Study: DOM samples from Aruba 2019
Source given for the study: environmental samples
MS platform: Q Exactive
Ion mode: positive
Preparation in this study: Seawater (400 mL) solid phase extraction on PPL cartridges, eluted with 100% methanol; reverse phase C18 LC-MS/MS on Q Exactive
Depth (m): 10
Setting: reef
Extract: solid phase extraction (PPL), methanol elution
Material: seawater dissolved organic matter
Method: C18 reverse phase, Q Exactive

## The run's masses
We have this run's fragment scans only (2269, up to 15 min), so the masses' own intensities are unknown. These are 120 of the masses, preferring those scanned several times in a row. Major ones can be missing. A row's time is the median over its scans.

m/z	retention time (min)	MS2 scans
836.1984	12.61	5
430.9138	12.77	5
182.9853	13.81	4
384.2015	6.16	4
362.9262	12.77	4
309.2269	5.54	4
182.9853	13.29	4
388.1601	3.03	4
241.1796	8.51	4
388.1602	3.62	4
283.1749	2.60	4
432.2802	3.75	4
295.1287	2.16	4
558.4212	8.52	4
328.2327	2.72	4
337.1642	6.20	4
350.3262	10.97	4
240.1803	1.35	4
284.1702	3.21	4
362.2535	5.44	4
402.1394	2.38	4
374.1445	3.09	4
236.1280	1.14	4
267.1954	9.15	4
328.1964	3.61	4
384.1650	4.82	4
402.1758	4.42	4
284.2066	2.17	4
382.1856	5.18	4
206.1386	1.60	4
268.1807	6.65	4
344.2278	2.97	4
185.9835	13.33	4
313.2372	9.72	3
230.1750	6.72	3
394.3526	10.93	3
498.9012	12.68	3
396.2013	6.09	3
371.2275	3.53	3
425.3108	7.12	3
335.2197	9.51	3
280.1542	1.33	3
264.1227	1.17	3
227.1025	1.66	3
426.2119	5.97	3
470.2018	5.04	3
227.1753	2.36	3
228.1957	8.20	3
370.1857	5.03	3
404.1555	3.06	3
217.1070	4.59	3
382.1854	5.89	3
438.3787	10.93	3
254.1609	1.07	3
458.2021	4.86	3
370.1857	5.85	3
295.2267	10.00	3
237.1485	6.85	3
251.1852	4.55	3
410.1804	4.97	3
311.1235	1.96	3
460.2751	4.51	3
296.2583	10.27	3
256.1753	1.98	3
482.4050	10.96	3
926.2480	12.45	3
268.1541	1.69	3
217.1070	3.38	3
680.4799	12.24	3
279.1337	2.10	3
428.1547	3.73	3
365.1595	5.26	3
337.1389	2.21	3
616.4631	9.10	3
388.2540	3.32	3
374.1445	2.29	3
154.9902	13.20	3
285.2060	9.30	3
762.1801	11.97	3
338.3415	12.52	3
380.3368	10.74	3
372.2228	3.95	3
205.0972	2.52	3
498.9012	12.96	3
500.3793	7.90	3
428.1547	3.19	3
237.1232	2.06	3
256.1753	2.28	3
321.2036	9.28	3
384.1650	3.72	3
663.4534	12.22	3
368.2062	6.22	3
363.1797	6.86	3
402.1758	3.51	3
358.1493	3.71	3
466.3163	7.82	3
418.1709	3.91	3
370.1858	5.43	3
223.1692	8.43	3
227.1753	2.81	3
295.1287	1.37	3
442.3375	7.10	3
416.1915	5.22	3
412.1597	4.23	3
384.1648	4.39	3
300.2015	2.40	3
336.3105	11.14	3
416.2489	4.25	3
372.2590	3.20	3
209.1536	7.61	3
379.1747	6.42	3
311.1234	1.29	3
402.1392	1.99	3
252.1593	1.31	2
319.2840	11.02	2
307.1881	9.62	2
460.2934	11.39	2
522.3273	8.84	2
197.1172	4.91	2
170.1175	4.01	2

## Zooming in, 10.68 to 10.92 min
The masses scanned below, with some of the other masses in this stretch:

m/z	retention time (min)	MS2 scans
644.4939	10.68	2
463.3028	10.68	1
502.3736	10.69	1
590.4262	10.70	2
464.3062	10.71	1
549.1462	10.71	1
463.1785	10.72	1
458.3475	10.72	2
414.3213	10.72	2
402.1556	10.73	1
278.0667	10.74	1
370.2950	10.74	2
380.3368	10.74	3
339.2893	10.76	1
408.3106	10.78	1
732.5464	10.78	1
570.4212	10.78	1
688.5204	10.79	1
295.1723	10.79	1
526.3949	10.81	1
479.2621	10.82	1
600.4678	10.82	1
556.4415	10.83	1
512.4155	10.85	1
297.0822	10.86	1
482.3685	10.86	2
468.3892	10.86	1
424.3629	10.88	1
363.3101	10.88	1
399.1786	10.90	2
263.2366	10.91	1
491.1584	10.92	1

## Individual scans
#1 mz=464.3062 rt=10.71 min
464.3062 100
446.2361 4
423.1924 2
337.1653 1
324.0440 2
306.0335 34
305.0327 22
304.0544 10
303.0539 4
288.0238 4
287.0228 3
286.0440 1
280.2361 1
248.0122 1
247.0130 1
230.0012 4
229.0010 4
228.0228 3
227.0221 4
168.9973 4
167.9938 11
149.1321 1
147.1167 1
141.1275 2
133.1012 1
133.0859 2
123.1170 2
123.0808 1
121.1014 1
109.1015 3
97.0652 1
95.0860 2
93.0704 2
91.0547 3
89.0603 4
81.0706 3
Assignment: Fragments with one fitting formula: 141.1275 C9H17O+, 133.0859 C6H13O3+, 123.1170 C9H15+, 109.1015 C8H13+, 95.0860 C7H11+, 93.0704 C7H9+, 91.0547 C7H7+, 89.0603 C4H9O2+. No confident formula. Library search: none.

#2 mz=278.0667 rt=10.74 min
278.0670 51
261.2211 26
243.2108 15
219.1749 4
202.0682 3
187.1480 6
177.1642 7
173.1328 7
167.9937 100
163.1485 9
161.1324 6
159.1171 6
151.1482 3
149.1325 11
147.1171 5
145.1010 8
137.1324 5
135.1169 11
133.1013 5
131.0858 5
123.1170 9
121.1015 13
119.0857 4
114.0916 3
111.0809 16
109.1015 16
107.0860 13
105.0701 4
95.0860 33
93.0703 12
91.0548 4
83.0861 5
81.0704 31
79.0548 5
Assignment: Fragments with one fitting formula: 93.0703 C7H9+, 81.0704 C6H9+, 79.0548 C6H7+. Candidate ion formulas, none certain: C14H16NOS2+ 0.34. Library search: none.

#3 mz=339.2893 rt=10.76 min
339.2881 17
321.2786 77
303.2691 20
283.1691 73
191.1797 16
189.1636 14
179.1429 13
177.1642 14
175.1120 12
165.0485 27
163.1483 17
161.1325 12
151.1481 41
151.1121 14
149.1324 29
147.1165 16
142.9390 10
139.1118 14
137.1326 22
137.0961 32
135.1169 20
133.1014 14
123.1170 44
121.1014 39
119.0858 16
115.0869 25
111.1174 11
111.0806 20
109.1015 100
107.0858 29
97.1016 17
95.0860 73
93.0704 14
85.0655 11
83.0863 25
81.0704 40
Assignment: Composition C21H39O3+; not identified further.
Fragment ions:
m/z 339.2881 C21H39O3+ precursor
m/z 321.2786 C21H37O2+ (H2O lost)
m/z 303.2691 C21H35O+ (2 H2O lost)
m/z 191.1797 C14H23+ (C7H16O3 lost)
m/z 179.1429 C12H19O+ (C9H20O2 lost)
m/z 177.1642 C13H21+ (C8H18O3 lost)
m/z 175.1120 C12H15O+
m/z 163.1483 C12H19+ (C9H20O3 lost)
m/z 161.1325 C12H17+
m/z 151.1481 C11H19+ (C10H20O3 lost)
m/z 151.1121 C10H15O+ (C11H24O2 lost)
m/z 149.1324 C11H17+ (C10H22O3 lost)
m/z 147.1165 C11H15+
m/z 139.1118 C9H15O+
m/z 137.1326 C10H17+
m/z 137.0961 C9H13O+
m/z 135.1169 C10H15+
m/z 133.1014 C10H13+
m/z 123.1170 C9H15+
m/z 121.1014 C9H13+
m/z 119.0858 C9H11+
m/z 111.1174 C8H15+
m/z 111.0806 C7H11O+
m/z 109.1015 C8H13+
m/z 107.0858 C8H11+
m/z 97.1016 C7H13+
m/z 95.0860 C7H11+
m/z 93.0704 C7H9+
m/z 85.0655 C5H9O+
m/z 83.0863 C6H11+
m/z 81.0704 C6H9+

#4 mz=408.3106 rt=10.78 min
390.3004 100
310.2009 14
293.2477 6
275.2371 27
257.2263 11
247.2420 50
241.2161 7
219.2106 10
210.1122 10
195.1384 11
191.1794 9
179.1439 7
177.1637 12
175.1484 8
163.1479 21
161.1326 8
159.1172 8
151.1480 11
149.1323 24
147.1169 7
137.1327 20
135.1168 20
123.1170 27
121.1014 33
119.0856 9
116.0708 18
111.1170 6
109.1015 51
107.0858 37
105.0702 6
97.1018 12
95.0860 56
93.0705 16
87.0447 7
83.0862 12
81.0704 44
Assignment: Ion C24H42NO4+, likely [M+H]+ of C24H41NO4; structure open.
Fragment ions:
m/z 390.3004 C24H40NO3+ (H2O lost)
m/z 293.2477 C19H33O2+ (C5H9NO2 lost)
m/z 275.2371 C19H31O+ (C5H11NO3 lost)
m/z 257.2263 C19H29+ (C5H13NO4 lost)
m/z 247.2420 C18H31+ (C6H11NO4 lost)
m/z 241.2161 C15H29O2+ (C9H13NO2 lost)
m/z 219.2106 C16H27+ (C8H15NO4 lost)
m/z 210.1122 C11H16NO3+ (C13H26O lost)
m/z 195.1384 C12H19O2+
m/z 191.1794 C14H23+
m/z 179.1439 C12H19O+
m/z 177.1637 C13H21+
m/z 175.1484 C13H19+
m/z 163.1479 C12H19+
m/z 161.1326 C12H17+
m/z 159.1172 C12H15+
m/z 151.1480 C11H19+
m/z 149.1323 C11H17+
m/z 147.1169 C11H15+
m/z 137.1327 C10H17+
m/z 135.1168 C10H15+
m/z 123.1170 C9H15+
m/z 121.1014 C9H13+
m/z 119.0856 C9H11+
m/z 116.0708 C5H10NO2+
m/z 111.1170 C8H15+
m/z 109.1015 C8H13+
m/z 107.0858 C8H11+
m/z 105.0702 C8H9+
m/z 97.1018 C7H13+
m/z 95.0860 C7H11+
m/z 93.0705 C7H9+
m/z 87.0447 C4H7O2+
m/z 83.0862 C6H11+
m/z 81.0704 C6H9+

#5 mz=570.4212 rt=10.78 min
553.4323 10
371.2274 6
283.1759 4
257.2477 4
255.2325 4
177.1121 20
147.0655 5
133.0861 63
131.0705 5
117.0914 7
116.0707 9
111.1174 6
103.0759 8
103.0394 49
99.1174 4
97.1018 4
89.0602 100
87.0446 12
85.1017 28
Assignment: Composition C28H60NO10+; not identified further. Likely class: Carboxylic acids and derivatives.
Fragment ions:
m/z 371.2274 C16H35O9+ (C12H25NO lost)
m/z 177.1121 C8H17O4+
m/z 147.0655 C6H11O4+
m/z 133.0861 C6H13O3+
m/z 131.0705 C6H11O3+
m/z 117.0914 C6H13O2+
m/z 111.1174 C8H15+
m/z 103.0759 C5H11O2+
m/z 103.0394 C4H7O3+
m/z 99.1174 C7H15+
m/z 97.1018 C7H13+
m/z 89.0602 C4H9O2+
m/z 87.0446 C4H7O2+
m/z 85.1017 C6H13+

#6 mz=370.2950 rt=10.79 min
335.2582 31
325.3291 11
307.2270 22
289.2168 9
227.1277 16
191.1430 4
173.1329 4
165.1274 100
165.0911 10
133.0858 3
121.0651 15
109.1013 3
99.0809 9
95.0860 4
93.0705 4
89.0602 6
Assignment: Composition C21H40NO4+; not identified further.
Fragment ions:
m/z 335.2582 C21H35O3+ (H2O + NH3 lost)
m/z 307.2270 C19H31O3+
m/z 289.2168 C19H29O2+
m/z 227.1277 C12H19O4+ (C9H21N lost)
m/z 165.1274 C11H17O+
m/z 165.0911 C10H13O2+
m/z 121.0651 C8H9O+
m/z 99.0809 C6H11O+
m/z 95.0860 C7H11+
m/z 93.0705 C7H9+

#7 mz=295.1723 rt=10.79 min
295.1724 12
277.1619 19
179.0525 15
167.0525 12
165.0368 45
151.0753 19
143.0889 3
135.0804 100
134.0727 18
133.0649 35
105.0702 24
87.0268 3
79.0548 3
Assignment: Ion formula probably C17H27O2S+.
Fragment ions:
m/z 295.1724 C17H27O2S+ precursor
m/z 277.1619 C17H25OS+ (H2O lost)
m/z 179.0525 C10H11OS+ (C7H16O lost)
m/z 167.0525 C9H11OS+ (C8H16O lost)
m/z 165.0368 C9H9OS+ (C8H18O lost)
m/z 151.0753 C9H11O2+ (C8H16S lost)
m/z 135.0804 C9H11O+ (C8H16OS lost)
m/z 134.0727 C9H10O+•
m/z 133.0649 C9H9O+ (C8H18OS lost)
m/z 105.0702 C8H9+ (C9H18O2S lost)

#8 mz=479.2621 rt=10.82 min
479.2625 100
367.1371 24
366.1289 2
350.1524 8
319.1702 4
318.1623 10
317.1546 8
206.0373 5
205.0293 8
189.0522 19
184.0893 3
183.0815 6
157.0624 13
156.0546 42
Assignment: Ion formula probably C25H44NaO3S2+.
Fragment ions:
m/z 479.2625 C25H44NaO3S2+ precursor
m/z 367.1371 C17H28NaO3S2+ (C8H16 lost)
m/z 319.1702 C17H28NaO2S+ (C8H16OS lost)
m/z 318.1623 C17H27NaO2S+•
m/z 317.1546 C17H26NaO2S+ (C8H18OS lost)
m/z 189.0522 C9H10NaO3+
m/z 157.0624 C9H10NaO+

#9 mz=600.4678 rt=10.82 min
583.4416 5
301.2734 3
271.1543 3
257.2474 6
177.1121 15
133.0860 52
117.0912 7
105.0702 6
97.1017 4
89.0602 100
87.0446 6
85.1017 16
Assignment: Ion C30H66NO10+, likely [M+NH4]+ of C30H62O10; structure open. Likely class: Organooxygen compounds.
Possible structures for C30H62O10 [M+NH4]+ (probability):
CCCCCCCCCCOCC(C)OCC(C)OCCOCCOCCOCCOCCOCCOCCO 0.51
Polidocanol, CCCCCCCCCCCCOCCOCCOCCOCCOCCOCCOCCOCCOCCO 0.03
other 0.46
Fragment ions:
m/z 583.4416 C30H63O10+ (NH3 lost)
m/z 257.2474 C16H33O2+
m/z 177.1121 C8H17O4+
m/z 133.0860 C6H13O3+
m/z 117.0912 C6H13O2+
m/z 105.0702 C8H9+
m/z 89.0602 C4H9O2+
m/z 87.0446 C4H7O2+
m/z 85.1017 C6H13+

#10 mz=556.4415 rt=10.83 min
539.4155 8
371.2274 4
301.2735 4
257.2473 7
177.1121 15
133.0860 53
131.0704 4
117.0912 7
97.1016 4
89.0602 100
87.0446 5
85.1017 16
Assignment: Tentatively Octaethylene glycol monododecyl ether, CCCCCCCCCCCCOCCOCCOCCOCCOCCOCCOCCOCCO or a related isomer (C28H58O9, [M+NH4]+). Likely class: Organooxygen compounds.
Fragment ions:
m/z 539.4155 C28H59O9+ (NH3 lost)
m/z 371.2274 C16H35O9+ (C12H27N lost)
m/z 301.2735 C18H37O3+
m/z 257.2473 C16H33O2+
m/z 177.1121 C8H17O4+
m/z 133.0860 C6H13O3+
m/z 131.0704 C6H11O3+
m/z 117.0912 C6H13O2+
m/z 97.1016 C7H13+
m/z 89.0602 C4H9O2+
m/z 87.0446 C4H7O2+
m/z 85.1017 C6H13+

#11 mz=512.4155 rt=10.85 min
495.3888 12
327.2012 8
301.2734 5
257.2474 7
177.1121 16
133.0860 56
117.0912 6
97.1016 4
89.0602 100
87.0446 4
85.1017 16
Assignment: Tentatively Dodecylheptaglycol, CCCCCCCCCCCCOCCOCCOCCOCCOCCOCCOCCO or a related isomer (C26H54O8, [M+NH4]+). Likely class: Organooxygen compounds.
Fragment ions:
m/z 495.3888 C26H55O8+ (NH3 lost)
m/z 327.2012 C14H31O8+ (C12H27N lost)
m/z 257.2474 C16H33O2+
m/z 177.1121 C8H17O4+
m/z 133.0860 C6H13O3+
m/z 117.0912 C6H13O2+
m/z 97.1016 C7H13+
m/z 89.0602 C4H9O2+
m/z 85.1017 C6H13+

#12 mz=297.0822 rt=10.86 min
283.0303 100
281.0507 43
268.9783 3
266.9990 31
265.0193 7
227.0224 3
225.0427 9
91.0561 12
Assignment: Probably not a sample metabolite as such: iron adduct ion, FeC10H25O4S+.

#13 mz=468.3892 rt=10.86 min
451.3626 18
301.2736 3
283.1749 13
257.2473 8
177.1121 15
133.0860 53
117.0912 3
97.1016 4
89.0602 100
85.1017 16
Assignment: Ion C24H54NO7+, likely [M+NH4]+ of C24H50O7; structure open. Likely class: Organooxygen compounds.
Possible structures for C24H50O7 [M+NH4]+ (probability):
Hexaethylene glycol monododecyl ether, CCCCCCCCCCCCOCCOCCOCCOCCOCCOCCO 0.32
CCCCCCCCCCC(C)OCCOCCOCCOCCOCCOCCO (in silico) 0.05
other 0.63
Fragment ions:
m/z 451.3626 C24H51O7+ (NH3 lost)
m/z 283.1749 C12H27O7+ (C12H27N lost)
m/z 257.2473 C16H33O2+
m/z 85.1017 C6H13+

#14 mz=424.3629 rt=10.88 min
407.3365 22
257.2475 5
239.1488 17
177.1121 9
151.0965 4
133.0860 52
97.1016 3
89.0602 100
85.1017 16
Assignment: Tentatively Laureth-5, CCCCCCCCCCCCOCCOCCOCCOCCOCCO or a related isomer (C22H46O6, [M+NH4]+). Likely class: Organooxygen compounds.
Fragment ions:
m/z 407.3365 C22H47O6+ (NH3 lost)
m/z 239.1488 C10H23O6+ (C12H27N lost)
m/z 151.0965 C6H15O4+
m/z 85.1017 C6H13+

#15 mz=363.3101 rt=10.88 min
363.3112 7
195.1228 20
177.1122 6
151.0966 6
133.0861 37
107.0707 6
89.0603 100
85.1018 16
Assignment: Composition C20H43O5+; not identified further. Likely class: Organooxygen compounds.
Fragment ions:
m/z 363.3112 C20H43O5+ precursor
m/z 195.1228 C8H19O5+ (C12H24 lost)
m/z 151.0966 C6H15O4+
m/z 107.0707 C4H11O3+
m/z 85.1018 C6H13+

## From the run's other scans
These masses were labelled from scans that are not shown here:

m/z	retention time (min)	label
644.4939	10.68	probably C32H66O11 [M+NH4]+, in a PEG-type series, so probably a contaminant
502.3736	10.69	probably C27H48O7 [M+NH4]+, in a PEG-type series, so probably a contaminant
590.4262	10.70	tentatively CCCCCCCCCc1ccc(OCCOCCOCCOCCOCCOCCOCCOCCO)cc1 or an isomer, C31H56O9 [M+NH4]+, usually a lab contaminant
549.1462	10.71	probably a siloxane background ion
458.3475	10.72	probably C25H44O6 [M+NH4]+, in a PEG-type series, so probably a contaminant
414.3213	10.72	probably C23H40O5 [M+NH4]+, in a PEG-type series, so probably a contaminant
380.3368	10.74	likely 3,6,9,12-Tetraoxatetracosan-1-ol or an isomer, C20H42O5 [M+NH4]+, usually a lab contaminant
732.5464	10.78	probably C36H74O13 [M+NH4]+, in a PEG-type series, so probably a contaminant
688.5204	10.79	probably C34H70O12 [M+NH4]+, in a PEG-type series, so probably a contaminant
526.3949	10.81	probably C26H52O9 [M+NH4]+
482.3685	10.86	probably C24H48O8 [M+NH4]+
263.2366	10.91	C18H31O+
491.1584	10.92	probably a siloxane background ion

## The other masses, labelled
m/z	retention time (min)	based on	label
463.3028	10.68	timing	probably [M+Na]+ of the molecule that gives 458.3475 (C25H44O6), in a PEG-type series, so probably a contaminant
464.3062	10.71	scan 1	not assigned
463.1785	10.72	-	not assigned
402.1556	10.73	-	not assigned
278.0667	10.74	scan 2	not assigned
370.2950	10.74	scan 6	C21H40NO4+, in a PEG-type series, so probably a contaminant
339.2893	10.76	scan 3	C21H39O3+
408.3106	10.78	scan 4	probably C24H41NO4 [M+H]+
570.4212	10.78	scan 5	C28H60NO10+
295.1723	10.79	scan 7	tentatively C17H27O2S+
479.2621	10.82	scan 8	tentatively C25H44NaO3S2+
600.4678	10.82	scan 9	probably C30H62O10 [M+NH4]+, in a PEG-type series, so probably a contaminant
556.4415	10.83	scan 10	tentatively Octaethylene glycol monododecyl ether or an isomer, C28H58O9 [M+NH4]+, usually a lab contaminant
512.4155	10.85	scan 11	tentatively Dodecylheptaglycol or an isomer, C26H54O8 [M+NH4]+, usually a lab contaminant
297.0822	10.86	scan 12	probably an iron adduct ion
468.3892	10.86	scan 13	probably C24H50O7 [M+NH4]+, in a PEG-type series, so probably a contaminant
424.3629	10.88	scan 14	tentatively Laureth-5 or an isomer, C22H46O6 [M+NH4]+, usually a lab contaminant
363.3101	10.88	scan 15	C20H43O5+
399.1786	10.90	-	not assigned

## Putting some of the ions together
- At 10.72 min, 2 masses probably come from one molecule, C25H44O6, in a PEG-type series, so probably a contaminant: 458.3475 [M+NH4]+ and 463.3028 [M+Na]+.